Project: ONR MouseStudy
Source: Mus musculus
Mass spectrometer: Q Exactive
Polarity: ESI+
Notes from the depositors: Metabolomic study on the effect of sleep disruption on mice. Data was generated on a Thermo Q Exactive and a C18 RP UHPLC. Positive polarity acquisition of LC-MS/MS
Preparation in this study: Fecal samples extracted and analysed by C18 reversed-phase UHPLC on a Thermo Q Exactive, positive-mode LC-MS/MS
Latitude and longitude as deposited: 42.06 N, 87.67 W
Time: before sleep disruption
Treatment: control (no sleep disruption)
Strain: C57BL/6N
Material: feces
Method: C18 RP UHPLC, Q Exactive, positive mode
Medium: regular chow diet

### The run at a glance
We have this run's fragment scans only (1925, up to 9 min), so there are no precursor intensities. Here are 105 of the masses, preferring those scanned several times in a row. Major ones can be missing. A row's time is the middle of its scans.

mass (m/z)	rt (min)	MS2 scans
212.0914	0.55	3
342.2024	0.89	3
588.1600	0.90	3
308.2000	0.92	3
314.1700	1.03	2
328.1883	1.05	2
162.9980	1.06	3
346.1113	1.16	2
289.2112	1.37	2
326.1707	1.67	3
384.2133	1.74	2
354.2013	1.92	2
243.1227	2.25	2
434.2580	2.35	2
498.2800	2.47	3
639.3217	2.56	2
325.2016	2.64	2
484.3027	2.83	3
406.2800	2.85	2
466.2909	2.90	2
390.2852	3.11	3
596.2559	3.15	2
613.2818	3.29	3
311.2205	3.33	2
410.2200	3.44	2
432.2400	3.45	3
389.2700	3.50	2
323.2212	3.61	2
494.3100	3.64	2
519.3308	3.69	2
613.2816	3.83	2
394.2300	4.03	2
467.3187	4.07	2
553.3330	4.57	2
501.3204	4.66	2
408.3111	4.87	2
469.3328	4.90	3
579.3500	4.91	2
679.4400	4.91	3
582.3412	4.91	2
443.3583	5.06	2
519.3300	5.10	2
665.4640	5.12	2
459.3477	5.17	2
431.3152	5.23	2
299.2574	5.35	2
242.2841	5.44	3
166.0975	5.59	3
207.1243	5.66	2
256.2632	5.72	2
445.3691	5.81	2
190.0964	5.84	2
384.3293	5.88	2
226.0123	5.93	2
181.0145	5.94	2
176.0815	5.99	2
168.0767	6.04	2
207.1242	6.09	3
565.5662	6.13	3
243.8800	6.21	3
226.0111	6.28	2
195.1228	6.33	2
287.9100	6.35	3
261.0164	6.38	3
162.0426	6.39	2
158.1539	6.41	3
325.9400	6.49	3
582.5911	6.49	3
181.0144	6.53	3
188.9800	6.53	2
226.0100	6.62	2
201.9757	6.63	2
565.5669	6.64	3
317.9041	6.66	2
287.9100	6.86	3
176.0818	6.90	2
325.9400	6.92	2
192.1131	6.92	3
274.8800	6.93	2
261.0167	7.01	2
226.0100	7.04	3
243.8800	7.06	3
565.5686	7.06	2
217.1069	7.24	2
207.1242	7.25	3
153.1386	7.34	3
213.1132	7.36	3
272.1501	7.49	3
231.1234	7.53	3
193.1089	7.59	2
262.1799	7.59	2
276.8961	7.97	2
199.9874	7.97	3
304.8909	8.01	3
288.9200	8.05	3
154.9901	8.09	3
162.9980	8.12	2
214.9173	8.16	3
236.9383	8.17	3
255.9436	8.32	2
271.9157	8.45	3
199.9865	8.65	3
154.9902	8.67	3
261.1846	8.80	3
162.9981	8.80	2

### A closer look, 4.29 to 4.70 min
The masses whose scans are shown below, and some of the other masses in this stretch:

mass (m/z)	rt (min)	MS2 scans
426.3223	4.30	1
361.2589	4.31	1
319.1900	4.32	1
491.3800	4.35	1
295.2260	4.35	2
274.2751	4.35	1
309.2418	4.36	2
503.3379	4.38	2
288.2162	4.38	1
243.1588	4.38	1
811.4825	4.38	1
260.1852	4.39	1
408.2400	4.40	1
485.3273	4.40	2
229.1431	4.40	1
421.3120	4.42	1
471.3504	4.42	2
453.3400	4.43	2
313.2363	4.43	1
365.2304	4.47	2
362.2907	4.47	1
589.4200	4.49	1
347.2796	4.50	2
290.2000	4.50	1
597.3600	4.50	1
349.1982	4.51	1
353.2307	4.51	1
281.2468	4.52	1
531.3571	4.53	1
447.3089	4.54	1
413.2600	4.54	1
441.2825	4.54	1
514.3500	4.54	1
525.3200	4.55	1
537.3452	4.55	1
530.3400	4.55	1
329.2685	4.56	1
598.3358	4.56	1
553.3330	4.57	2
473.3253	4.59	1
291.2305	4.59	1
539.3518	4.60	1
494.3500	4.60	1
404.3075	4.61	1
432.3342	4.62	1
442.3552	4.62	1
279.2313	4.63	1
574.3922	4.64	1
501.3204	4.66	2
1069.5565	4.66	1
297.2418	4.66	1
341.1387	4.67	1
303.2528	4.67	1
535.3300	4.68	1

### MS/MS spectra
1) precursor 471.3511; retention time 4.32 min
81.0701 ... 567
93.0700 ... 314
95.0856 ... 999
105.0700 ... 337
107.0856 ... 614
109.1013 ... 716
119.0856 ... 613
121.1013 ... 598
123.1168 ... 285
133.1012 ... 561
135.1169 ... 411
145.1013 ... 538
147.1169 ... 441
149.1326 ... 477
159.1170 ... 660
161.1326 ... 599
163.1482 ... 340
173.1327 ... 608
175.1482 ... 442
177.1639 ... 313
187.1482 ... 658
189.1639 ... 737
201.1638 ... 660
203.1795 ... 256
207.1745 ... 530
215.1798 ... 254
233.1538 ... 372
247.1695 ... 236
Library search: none. Candidate ion formulas, none certain: C27H51O4S+, score 0.18. By mass alone: 173.1327 C13H17+, 163.1482 C12H19+, 161.1326 C12H17+, 159.1170 C12H15+, 149.1326 C11H17+, 147.1169 C11H15+, 145.1013 C11H13+, 135.1169 C10H15+, 123.1168 C9H15+, 119.0856 C9H11+, 109.1013 C8H13+, 107.0856 C8H11+, 105.0700 C8H9+, 95.0856 C7H11+, 93.0700 C7H9+, 81.0701 C6H9+.

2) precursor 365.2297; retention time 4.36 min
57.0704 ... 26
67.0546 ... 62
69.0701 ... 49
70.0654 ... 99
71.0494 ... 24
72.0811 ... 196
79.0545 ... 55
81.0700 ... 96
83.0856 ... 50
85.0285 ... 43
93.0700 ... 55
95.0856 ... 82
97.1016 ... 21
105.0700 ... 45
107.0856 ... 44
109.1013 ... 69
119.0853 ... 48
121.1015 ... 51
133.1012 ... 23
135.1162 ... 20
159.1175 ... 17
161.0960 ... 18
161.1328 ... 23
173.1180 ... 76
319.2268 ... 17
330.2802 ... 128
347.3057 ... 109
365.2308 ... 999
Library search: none. No confident formula. By mass alone: 161.1328 C12H17+, 159.1175 C12H15+, 119.0853 C9H11+, 109.1013 C8H13+, 107.0856 C8H11+, 105.0700 C8H9+, 97.1016 C7H13+, 95.0856 C7H11+, 93.0700 C7H9+, 85.0285 C4H5O2+, 83.0856 C6H11+, 81.0700 C6H9+, 79.0545 C6H7+, 72.0811 C4H10N+, 70.0654 C4H8N+, 69.0701 C5H9+, 67.0546 C5H7+, 57.0704 C4H9+. Often a marker: 70.0654 (proline immonium); isomers are possible.

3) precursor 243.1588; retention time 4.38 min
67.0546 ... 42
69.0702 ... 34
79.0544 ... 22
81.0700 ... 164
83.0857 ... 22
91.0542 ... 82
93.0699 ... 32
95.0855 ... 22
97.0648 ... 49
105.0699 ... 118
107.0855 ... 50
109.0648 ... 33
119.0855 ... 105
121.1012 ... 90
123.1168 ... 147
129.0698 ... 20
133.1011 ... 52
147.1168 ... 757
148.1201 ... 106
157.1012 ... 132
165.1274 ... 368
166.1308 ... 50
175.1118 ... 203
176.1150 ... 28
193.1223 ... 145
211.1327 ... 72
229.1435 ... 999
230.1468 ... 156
A weak lead: FA 12:2;O2 methyl ester, C13H22O4, [M+H]+.
Assigned peaks:
  229.1435 C12H21O4+
  211.1327 C12H19O3+
  193.1223 C12H17O2+
  175.1118 C12H15O+
  165.1274 C11H17O+
  157.1012 C12H13+
  147.1168 C11H15+
  123.1168 C9H15+
  119.0855 C9H11+
  107.0855 C8H11+
  105.0699 C8H9+
  97.0648 C6H9O+
  91.0542 C7H7+
  81.0700 C6H9+
  67.0546 C5H7+

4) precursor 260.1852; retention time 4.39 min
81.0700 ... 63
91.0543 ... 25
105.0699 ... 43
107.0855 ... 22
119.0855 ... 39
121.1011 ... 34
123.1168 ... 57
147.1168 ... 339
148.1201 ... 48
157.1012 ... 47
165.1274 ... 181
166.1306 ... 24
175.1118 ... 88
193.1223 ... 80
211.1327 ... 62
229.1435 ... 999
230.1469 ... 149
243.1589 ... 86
Elutes with scan 3, and the two masses fit one molecule, C13H22O4, as [M+H]+ there and [M+NH4]+ here. That would make the ion C13H26NO4+.
Assigned peaks:
  243.1589 C13H23O4+
  229.1435 C12H21O4+
  211.1327 C12H19O3+
  193.1223 C12H17O2+
  175.1118 C12H15O+
  165.1274 C11H17O+
  157.1012 C12H13+
  147.1168 C11H15+
  123.1168 C9H15+
  105.0699 C8H9+
  81.0700 C6H9+

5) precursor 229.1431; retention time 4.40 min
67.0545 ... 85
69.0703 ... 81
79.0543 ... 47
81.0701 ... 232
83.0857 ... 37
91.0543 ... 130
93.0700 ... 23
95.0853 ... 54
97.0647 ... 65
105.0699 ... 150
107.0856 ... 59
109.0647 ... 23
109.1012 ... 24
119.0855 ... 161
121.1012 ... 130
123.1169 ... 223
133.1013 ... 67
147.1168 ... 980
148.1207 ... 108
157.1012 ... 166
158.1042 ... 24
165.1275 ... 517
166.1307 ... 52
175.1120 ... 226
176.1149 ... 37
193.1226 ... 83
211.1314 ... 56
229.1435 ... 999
Level 3: C12H20O4 | [M+H]+ | FA 12:2;O2 or isomer.
Assigned peaks:
  229.1435 precursor
  193.1226 C12H17O2+
  175.1120 C12H15O+
  165.1275 C11H17O+
  157.1012 C12H13+
  147.1168 C11H15+
  123.1169 C9H15+
  119.0855 C9H11+
  109.1012 C8H13+
  109.0647 C7H9O+
  107.0856 C8H11+
  105.0699 C8H9+
  97.0647 C6H9O+
  95.0853 C7H11+
  93.0700 C7H9+
  91.0543 C7H7+
  83.0857 C6H11+
  81.0701 C6H9+
  79.0543 C6H7+
  69.0703 C5H9+
  67.0545 C5H7+

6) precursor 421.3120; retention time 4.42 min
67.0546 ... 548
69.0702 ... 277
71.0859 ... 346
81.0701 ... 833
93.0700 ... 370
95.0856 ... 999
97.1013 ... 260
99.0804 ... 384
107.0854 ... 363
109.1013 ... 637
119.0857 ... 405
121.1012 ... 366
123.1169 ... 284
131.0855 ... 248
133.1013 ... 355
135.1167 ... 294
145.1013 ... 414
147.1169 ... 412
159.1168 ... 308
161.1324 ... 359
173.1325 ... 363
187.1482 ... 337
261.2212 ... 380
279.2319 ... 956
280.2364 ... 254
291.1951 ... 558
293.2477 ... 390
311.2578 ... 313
Composition C29H41O2+; not identified further. This scan alone may not settle the call.
Assigned peaks:
  293.2477 C19H33O2+
  279.2319 C18H31O2+
  261.2212 C18H29O+
  187.1482 C14H19+
  173.1325 C13H17+
  161.1324 C12H17+
  159.1168 C12H15+
  147.1169 C11H15+
  145.1013 C11H13+
  135.1167 C10H15+
  131.0855 C10H11+
  123.1169 C9H15+
  119.0857 C9H11+
  109.1013 C8H13+
  107.0854 C8H11+
  99.0804 C6H11O+
  97.1013 C7H13+
  95.0856 C7H11+
  93.0700 C7H9+
  81.0701 C6H9+
  71.0859 C5H11+
  69.0702 C5H9+
  67.0546 C5H7+

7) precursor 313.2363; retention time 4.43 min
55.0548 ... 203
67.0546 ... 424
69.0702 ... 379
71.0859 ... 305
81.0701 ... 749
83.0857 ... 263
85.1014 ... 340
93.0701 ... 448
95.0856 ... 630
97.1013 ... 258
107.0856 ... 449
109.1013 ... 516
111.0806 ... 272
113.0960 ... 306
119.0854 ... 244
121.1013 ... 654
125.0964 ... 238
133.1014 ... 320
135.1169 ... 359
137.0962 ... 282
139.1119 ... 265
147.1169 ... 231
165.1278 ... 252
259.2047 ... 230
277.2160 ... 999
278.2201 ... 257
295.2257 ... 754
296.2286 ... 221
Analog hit: FA 18:2;O3 | [M+H-H2O]+ | delta +2.0157 | +H2. That gives C18H33O4+. Most simply two more hydrogens (a reduced form), position undetermined. The link is tentative.
Assigned peaks:
  295.2257 C18H31O3+
  277.2160 C18H29O2+
  259.2047 C18H27O+
  165.1278 C11H17O+
  147.1169 C11H15+
  139.1119 C9H15O+
  137.0962 C9H13O+
  135.1169 C10H15+
  125.0964 C8H13O+
  119.0854 C9H11+
  113.0960 C7H13O+
  111.0806 C7H11O+
  109.1013 C8H13+
  107.0856 C8H11+
  97.1013 C7H13+
  95.0856 C7H11+
  93.0701 C7H9+
  85.1014 C6H13+
  83.0857 C6H11+
  81.0701 C6H9+
  71.0859 C5H11+
  69.0702 C5H9+
  67.0546 C5H7+
  55.0548 C4H7+

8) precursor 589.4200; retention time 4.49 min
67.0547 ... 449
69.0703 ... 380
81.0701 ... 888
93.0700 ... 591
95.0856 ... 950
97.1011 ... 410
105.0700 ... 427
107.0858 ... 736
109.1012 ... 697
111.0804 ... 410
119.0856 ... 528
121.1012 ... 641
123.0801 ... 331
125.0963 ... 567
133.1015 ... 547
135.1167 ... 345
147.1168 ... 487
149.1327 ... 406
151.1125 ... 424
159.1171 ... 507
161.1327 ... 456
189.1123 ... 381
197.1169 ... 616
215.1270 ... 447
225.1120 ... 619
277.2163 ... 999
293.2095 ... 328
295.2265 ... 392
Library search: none. Candidate ion formulas, none certain: C32H62O7P+, score 0.22; C34H57N2O6+, score 0.13. By mass alone: 161.1327 C12H17+, 159.1171 C12H15+, 151.1125 C10H15O+, 149.1327 C11H17+, 147.1168 C11H15+, 135.1167 C10H15+, 119.0856 C9H11+, 109.1012 C8H13+, 107.0858 C8H11+, 105.0700 C8H9+, 97.1011 C7H13+, 95.0856 C7H11+, 93.0700 C7H9+, 81.0701 C6H9+, 69.0703 C5H9+, 67.0547 C5H7+.

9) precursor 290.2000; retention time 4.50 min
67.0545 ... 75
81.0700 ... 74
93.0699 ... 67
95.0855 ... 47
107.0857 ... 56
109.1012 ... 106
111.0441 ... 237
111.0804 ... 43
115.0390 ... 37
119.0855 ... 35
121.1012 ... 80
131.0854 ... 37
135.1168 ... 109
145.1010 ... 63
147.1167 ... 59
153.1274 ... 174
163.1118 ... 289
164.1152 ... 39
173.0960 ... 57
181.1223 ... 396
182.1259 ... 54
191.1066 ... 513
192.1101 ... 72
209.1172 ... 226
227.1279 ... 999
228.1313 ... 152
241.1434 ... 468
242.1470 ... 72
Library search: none. No confident formula. By mass alone: 109.1012 C8H13+, 81.0700 C6H9+, 67.0545 C5H7+.

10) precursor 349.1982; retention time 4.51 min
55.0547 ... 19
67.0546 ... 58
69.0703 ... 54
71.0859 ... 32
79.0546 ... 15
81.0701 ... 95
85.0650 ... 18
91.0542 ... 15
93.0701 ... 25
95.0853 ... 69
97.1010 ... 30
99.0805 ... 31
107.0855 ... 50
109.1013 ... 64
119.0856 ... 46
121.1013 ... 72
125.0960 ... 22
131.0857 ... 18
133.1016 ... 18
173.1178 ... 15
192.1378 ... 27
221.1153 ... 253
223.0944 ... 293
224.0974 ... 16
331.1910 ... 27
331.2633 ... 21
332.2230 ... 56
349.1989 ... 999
C18H30NaO5+; most likely C18H30O5 as [M+Na]+. No structure assigned. This scan alone may not settle the call.
Assigned peaks:
  349.1989 precursor
  223.0944 C10H16NaO4+
  221.1153 C11H18NaO3+
  173.1178 C9H17O3+
  131.0857 C10H11+
  125.0960 C8H13O+
  119.0856 C9H11+
  109.1013 C8H13+
  107.0855 C8H11+
  99.0805 C6H11O+
  97.1010 C7H13+
  95.0853 C7H11+
  93.0701 C7H9+
  91.0542 C7H7+
  85.0650 C5H9O+
  81.0701 C6H9+
  79.0546 C6H7+
  71.0859 C5H11+
  69.0703 C5H9+
  67.0546 C5H7+
  55.0547 C4H7+

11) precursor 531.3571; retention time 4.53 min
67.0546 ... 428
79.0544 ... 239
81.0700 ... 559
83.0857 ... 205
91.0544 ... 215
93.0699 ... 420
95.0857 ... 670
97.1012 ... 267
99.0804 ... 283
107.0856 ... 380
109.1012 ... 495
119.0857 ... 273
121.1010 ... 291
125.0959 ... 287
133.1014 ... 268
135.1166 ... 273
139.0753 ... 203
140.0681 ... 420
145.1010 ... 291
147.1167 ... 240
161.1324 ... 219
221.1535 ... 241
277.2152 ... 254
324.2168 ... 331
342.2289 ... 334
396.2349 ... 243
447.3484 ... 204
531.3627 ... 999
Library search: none. No confident formula. By mass alone: 161.1324 C12H17+, 147.1167 C11H15+, 145.1010 C11H13+, 135.1166 C10H15+, 119.0857 C9H11+, 109.1012 C8H13+, 107.0856 C8H11+, 97.1012 C7H13+, 95.0857 C7H11+, 93.0699 C7H9+, 91.0544 C7H7+, 83.0857 C6H11+, 81.0700 C6H9+, 79.0544 C6H7+, 67.0546 C5H7+. Often a marker: 91.0544 (benzyl or tropylium); isomers are possible.

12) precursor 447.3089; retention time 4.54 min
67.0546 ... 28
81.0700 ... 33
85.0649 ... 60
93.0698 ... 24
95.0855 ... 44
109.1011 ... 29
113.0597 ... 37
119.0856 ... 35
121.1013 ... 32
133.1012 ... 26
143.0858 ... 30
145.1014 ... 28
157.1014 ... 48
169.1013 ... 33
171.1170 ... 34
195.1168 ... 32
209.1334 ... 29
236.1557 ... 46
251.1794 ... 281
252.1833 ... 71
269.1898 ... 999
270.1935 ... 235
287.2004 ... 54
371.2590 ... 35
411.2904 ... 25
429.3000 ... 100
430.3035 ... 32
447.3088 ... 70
C27H43O5+; most likely C27H42O5 as [M+H]+. No structure assigned.
Assigned peaks:
  447.3088 precursor
  429.3000 C27H41O4+
  287.2004 C19H27O2+
  269.1898 C19H25O+
  157.1014 C12H13+
  95.0855 C7H11+
  85.0649 C5H9O+

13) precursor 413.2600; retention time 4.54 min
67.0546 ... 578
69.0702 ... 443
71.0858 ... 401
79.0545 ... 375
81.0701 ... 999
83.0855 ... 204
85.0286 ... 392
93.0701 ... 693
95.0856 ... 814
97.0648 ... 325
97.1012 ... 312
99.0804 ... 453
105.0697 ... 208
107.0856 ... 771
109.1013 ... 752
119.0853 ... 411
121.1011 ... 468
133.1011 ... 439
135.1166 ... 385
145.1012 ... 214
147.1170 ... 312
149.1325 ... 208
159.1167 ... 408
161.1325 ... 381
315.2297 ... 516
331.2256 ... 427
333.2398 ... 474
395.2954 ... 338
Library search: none. No confident formula. By mass alone: 161.1325 C12H17+, 159.1167 C12H15+, 149.1325 C11H17+, 147.1170 C11H15+, 145.1012 C11H13+, 135.1166 C10H15+, 119.0853 C9H11+, 109.1013 C8H13+, 107.0856 C8H11+, 105.0697 C8H9+, 97.1012 C7H13+, 95.0856 C7H11+, 93.0701 C7H9+, 85.0286 C4H5O2+, 83.0855 C6H11+, 81.0701 C6H9+, 79.0545 C6H7+, 71.0858 C5H11+, 69.0702 C5H9+, 67.0546 C5H7+.

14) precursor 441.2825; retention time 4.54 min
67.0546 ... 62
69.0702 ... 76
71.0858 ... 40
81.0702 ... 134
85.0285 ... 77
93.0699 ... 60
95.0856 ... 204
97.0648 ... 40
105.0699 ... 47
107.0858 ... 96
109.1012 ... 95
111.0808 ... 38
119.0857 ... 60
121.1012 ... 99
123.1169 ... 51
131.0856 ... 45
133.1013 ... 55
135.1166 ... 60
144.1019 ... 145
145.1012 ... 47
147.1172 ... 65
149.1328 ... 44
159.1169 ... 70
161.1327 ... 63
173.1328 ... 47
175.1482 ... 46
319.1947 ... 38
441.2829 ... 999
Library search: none. No confident formula. By mass alone: 173.1328 C13H17+, 161.1327 C12H17+, 159.1169 C12H15+, 149.1328 C11H17+, 147.1172 C11H15+, 145.1012 C11H13+, 135.1166 C10H15+, 131.0856 C10H11+, 123.1169 C9H15+, 119.0857 C9H11+, 109.1012 C8H13+, 107.0858 C8H11+, 105.0699 C8H9+, 95.0856 C7H11+, 93.0699 C7H9+, 85.0285 C4H5O2+, 81.0702 C6H9+, 71.0858 C5H11+, 69.0702 C5H9+, 67.0546 C5H7+.

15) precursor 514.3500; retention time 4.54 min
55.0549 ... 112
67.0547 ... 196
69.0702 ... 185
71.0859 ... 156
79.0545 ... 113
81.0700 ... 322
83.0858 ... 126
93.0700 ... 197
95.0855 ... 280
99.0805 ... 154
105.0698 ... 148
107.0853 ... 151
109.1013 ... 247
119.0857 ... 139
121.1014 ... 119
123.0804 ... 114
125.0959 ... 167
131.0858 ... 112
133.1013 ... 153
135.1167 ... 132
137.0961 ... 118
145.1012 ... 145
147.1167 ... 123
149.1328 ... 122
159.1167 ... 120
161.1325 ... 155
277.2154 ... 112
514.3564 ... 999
Tentative composition C31H48NO5+. This scan alone may not settle the call.
Assigned peaks:
  514.3564 precursor
  277.2154 C18H29O2+
  161.1325 C12H17+
  159.1167 C12H15+
  149.1328 C11H17+
  147.1167 C11H15+
  145.1012 C11H13+
  137.0961 C9H13O+
  135.1167 C10H15+
  131.0858 C10H11+
  125.0959 C8H13O+
  123.0804 C8H11O+
  119.0857 C9H11+
  109.1013 C8H13+
  107.0853 C8H11+
  105.0698 C8H9+
  99.0805 C6H11O+
  95.0855 C7H11+
  93.0700 C7H9+
  83.0858 C6H11+
  81.0700 C6H9+
  79.0545 C6H7+
  71.0859 C5H11+
  69.0702 C5H9+
  67.0547 C5H7+
  55.0549 C4H7+

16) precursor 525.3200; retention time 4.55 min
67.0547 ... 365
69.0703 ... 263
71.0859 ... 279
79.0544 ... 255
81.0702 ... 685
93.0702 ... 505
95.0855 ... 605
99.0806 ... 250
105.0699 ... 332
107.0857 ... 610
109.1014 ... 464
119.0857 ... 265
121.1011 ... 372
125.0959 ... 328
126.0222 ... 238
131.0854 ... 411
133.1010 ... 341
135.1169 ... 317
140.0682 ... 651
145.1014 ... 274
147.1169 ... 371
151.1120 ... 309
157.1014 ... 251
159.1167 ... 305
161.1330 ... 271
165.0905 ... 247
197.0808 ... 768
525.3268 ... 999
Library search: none. No confident formula. By mass alone: 161.1330 C12H17+, 159.1167 C12H15+, 157.1014 C12H13+, 147.1169 C11H15+, 145.1014 C11H13+, 135.1169 C10H15+, 131.0854 C10H11+, 119.0857 C9H11+, 109.1014 C8H13+, 107.0857 C8H11+, 105.0699 C8H9+, 95.0855 C7H11+, 93.0702 C7H9+, 81.0702 C6H9+, 79.0544 C6H7+, 71.0859 C5H11+, 69.0703 C5H9+, 67.0547 C5H7+.

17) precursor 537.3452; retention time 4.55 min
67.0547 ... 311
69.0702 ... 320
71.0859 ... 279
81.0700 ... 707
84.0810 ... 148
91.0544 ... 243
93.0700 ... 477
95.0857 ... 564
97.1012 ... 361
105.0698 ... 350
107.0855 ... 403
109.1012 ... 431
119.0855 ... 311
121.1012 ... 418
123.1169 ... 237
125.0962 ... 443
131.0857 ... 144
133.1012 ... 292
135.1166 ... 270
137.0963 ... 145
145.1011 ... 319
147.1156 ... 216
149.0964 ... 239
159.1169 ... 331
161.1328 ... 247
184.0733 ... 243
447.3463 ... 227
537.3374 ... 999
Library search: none. No confident formula. By mass alone: 161.1328 C12H17+, 159.1169 C12H15+, 145.1011 C11H13+, 135.1166 C10H15+, 131.0857 C10H11+, 123.1169 C9H15+, 119.0855 C9H11+, 109.1012 C8H13+, 107.0855 C8H11+, 105.0698 C8H9+, 97.1012 C7H13+, 95.0857 C7H11+, 93.0700 C7H9+, 91.0544 C7H7+, 84.0810 C5H10N+, 81.0700 C6H9+, 71.0859 C5H11+, 69.0702 C5H9+, 67.0547 C5H7+. Often a marker: 91.0544 (benzyl or tropylium), 84.0810 (lysine or pipecolate immonium); isomers are possible.

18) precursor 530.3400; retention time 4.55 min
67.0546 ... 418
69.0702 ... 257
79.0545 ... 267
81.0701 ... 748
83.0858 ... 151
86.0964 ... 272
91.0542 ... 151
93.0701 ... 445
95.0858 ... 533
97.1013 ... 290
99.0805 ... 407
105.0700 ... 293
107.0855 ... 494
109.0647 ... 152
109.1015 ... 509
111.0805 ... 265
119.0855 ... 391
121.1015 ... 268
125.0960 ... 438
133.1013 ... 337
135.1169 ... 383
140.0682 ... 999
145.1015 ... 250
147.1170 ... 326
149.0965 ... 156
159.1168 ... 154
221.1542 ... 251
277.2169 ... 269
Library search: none. No confident formula. By mass alone: 159.1168 C12H15+, 147.1170 C11H15+, 145.1015 C11H13+, 135.1169 C10H15+, 119.0855 C9H11+, 109.1015 C8H13+, 107.0855 C8H11+, 105.0700 C8H9+, 97.1013 C7H13+, 95.0858 C7H11+, 93.0701 C7H9+, 91.0542 C7H7+, 86.0964 C5H12N+, 83.0858 C6H11+, 81.0701 C6H9+, 79.0545 C6H7+, 69.0702 C5H9+, 67.0546 C5H7+. Often a marker: 91.0542 (benzyl or tropylium), 86.0964 (leucine or isoleucine immonium); isomers are possible.

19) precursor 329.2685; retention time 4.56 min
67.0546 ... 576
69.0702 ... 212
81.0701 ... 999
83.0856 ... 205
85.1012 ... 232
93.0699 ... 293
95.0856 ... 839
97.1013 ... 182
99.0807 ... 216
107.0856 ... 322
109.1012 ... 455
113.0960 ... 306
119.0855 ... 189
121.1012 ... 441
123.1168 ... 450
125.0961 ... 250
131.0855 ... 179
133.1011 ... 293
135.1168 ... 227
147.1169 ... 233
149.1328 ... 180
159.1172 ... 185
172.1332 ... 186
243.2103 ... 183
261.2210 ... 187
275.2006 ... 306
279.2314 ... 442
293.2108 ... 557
C19H37O4+; most likely C19H36O4 as [M+H]+. No structure assigned.
Assigned peaks:
  279.2314 C18H31O2+
  261.2210 C18H29O+
  243.2103 C18H27+
  159.1172 C12H15+
  149.1328 C11H17+
  147.1169 C11H15+
  135.1168 C10H15+
  131.0855 C10H11+
  125.0961 C8H13O+
  123.1168 C9H15+
  119.0855 C9H11+
  113.0960 C7H13O+
  109.1012 C8H13+
  107.0856 C8H11+
  99.0807 C6H11O+
  97.1013 C7H13+
  95.0856 C7H11+
  93.0699 C7H9+
  85.1012 C6H13+
  83.0856 C6H11+
  81.0701 C6H9+
  69.0702 C5H9+
  67.0546 C5H7+

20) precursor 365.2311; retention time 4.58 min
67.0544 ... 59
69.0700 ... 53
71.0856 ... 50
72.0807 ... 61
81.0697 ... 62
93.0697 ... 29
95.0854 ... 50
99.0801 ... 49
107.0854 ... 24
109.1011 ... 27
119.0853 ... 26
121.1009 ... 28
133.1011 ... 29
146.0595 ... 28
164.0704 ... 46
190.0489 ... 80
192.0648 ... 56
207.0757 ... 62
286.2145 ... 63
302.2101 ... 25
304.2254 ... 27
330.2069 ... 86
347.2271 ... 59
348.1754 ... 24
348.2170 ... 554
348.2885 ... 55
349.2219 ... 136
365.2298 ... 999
Tentative composition C21H33O5+. The call may need more than this one scan.

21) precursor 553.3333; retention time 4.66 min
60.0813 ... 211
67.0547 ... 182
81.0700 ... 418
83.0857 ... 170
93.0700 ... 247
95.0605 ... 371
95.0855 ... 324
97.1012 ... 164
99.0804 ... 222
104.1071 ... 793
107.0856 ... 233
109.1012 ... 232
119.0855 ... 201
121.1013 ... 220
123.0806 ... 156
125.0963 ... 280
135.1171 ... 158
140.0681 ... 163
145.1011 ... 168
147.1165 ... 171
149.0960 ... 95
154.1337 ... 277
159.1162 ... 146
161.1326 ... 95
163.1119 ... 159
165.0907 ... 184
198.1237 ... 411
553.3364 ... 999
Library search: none. Candidate ion formulas, none certain: C25H49N2O11+, score 0.30. By mass alone: 161.1326 C12H17+, 147.1165 C11H15+, 145.1011 C11H13+, 135.1171 C10H15+, 119.0855 C9H11+, 109.1012 C8H13+, 107.0856 C8H11+, 104.1071 C5H14NO+, 97.1012 C7H13+, 95.0855 C7H11+, 95.0605 C5H7N2+, 93.0700 C7H9+, 83.0857 C6H11+, 81.0700 C6H9+, 67.0547 C5H7+, 60.0813 C3H10N+. Often a marker: 104.1071 (choline); isomers are possible.

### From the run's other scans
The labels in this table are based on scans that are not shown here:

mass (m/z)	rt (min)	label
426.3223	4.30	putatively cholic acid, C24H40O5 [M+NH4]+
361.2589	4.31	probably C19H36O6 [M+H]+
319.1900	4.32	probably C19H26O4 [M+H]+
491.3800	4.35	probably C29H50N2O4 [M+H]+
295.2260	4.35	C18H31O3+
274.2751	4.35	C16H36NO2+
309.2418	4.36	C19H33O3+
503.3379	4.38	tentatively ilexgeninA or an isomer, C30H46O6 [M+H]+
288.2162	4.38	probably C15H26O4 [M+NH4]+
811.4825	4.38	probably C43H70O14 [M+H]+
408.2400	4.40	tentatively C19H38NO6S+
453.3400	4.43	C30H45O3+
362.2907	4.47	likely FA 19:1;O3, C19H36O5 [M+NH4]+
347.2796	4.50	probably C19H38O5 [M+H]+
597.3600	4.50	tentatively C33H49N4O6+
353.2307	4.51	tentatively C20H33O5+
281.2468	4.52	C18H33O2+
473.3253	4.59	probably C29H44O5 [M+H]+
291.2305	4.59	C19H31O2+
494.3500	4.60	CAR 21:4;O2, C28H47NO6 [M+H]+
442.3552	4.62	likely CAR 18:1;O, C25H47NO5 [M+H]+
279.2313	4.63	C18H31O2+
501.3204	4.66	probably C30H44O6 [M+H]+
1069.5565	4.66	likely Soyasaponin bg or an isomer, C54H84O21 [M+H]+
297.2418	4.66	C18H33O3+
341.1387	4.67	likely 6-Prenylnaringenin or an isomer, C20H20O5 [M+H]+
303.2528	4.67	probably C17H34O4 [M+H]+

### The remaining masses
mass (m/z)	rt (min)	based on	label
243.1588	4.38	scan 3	tentatively FA 12:2;O2 methyl ester, C13H22O4 [M+H]+
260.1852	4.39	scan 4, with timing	probably [M+NH4]+ of the molecule that gives 243.1588 (tentatively FA 12:2;O2 methyl ester)
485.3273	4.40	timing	probably [M+H-H2O]+ of the molecule that gives 503.3379 (tentatively ilexgeninA or an isomer)
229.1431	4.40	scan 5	tentatively FA 12:2;O2 or an isomer, C12H20O4 [M+H]+
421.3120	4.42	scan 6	probably C29H41O2+
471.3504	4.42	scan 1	unlabelled
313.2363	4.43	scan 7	C18H33O4+
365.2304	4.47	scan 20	tentatively C21H33O5+
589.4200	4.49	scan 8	unlabelled
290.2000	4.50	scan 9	unlabelled
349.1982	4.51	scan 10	probably C18H30O5 [M+Na]+
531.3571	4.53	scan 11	unlabelled
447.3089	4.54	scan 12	probably C27H42O5 [M+H]+
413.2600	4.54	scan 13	unlabelled
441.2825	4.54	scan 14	unlabelled
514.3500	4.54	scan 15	tentatively C31H48NO5+
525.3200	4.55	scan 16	unlabelled
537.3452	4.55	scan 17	unlabelled
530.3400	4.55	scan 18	unlabelled
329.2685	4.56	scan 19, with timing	probably [M+H-H2O]+ of the molecule that gives 347.2796 (C19H38O5)
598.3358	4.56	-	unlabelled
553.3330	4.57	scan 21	unlabelled
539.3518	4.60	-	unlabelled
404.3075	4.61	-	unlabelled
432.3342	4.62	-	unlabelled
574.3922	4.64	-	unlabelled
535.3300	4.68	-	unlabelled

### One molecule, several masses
- At 4.38 min, 2 masses probably come from one molecule, tentatively ilexgeninA or an isomer (C30H46O6): 503.3379 [M+H]+ and 485.3273 [M+H-H2O]+.
- At 4.38 min, 2 masses probably come from one molecule, tentatively FA 12:2;O2 methyl ester (C13H22O4): 243.1588 [M+H]+ and 260.1852 [M+NH4]+.
- At 4.50 min, 2 masses probably come from one molecule, C19H38O5: 347.2796 [M+H]+ and 329.2685 [M+H-H2O]+.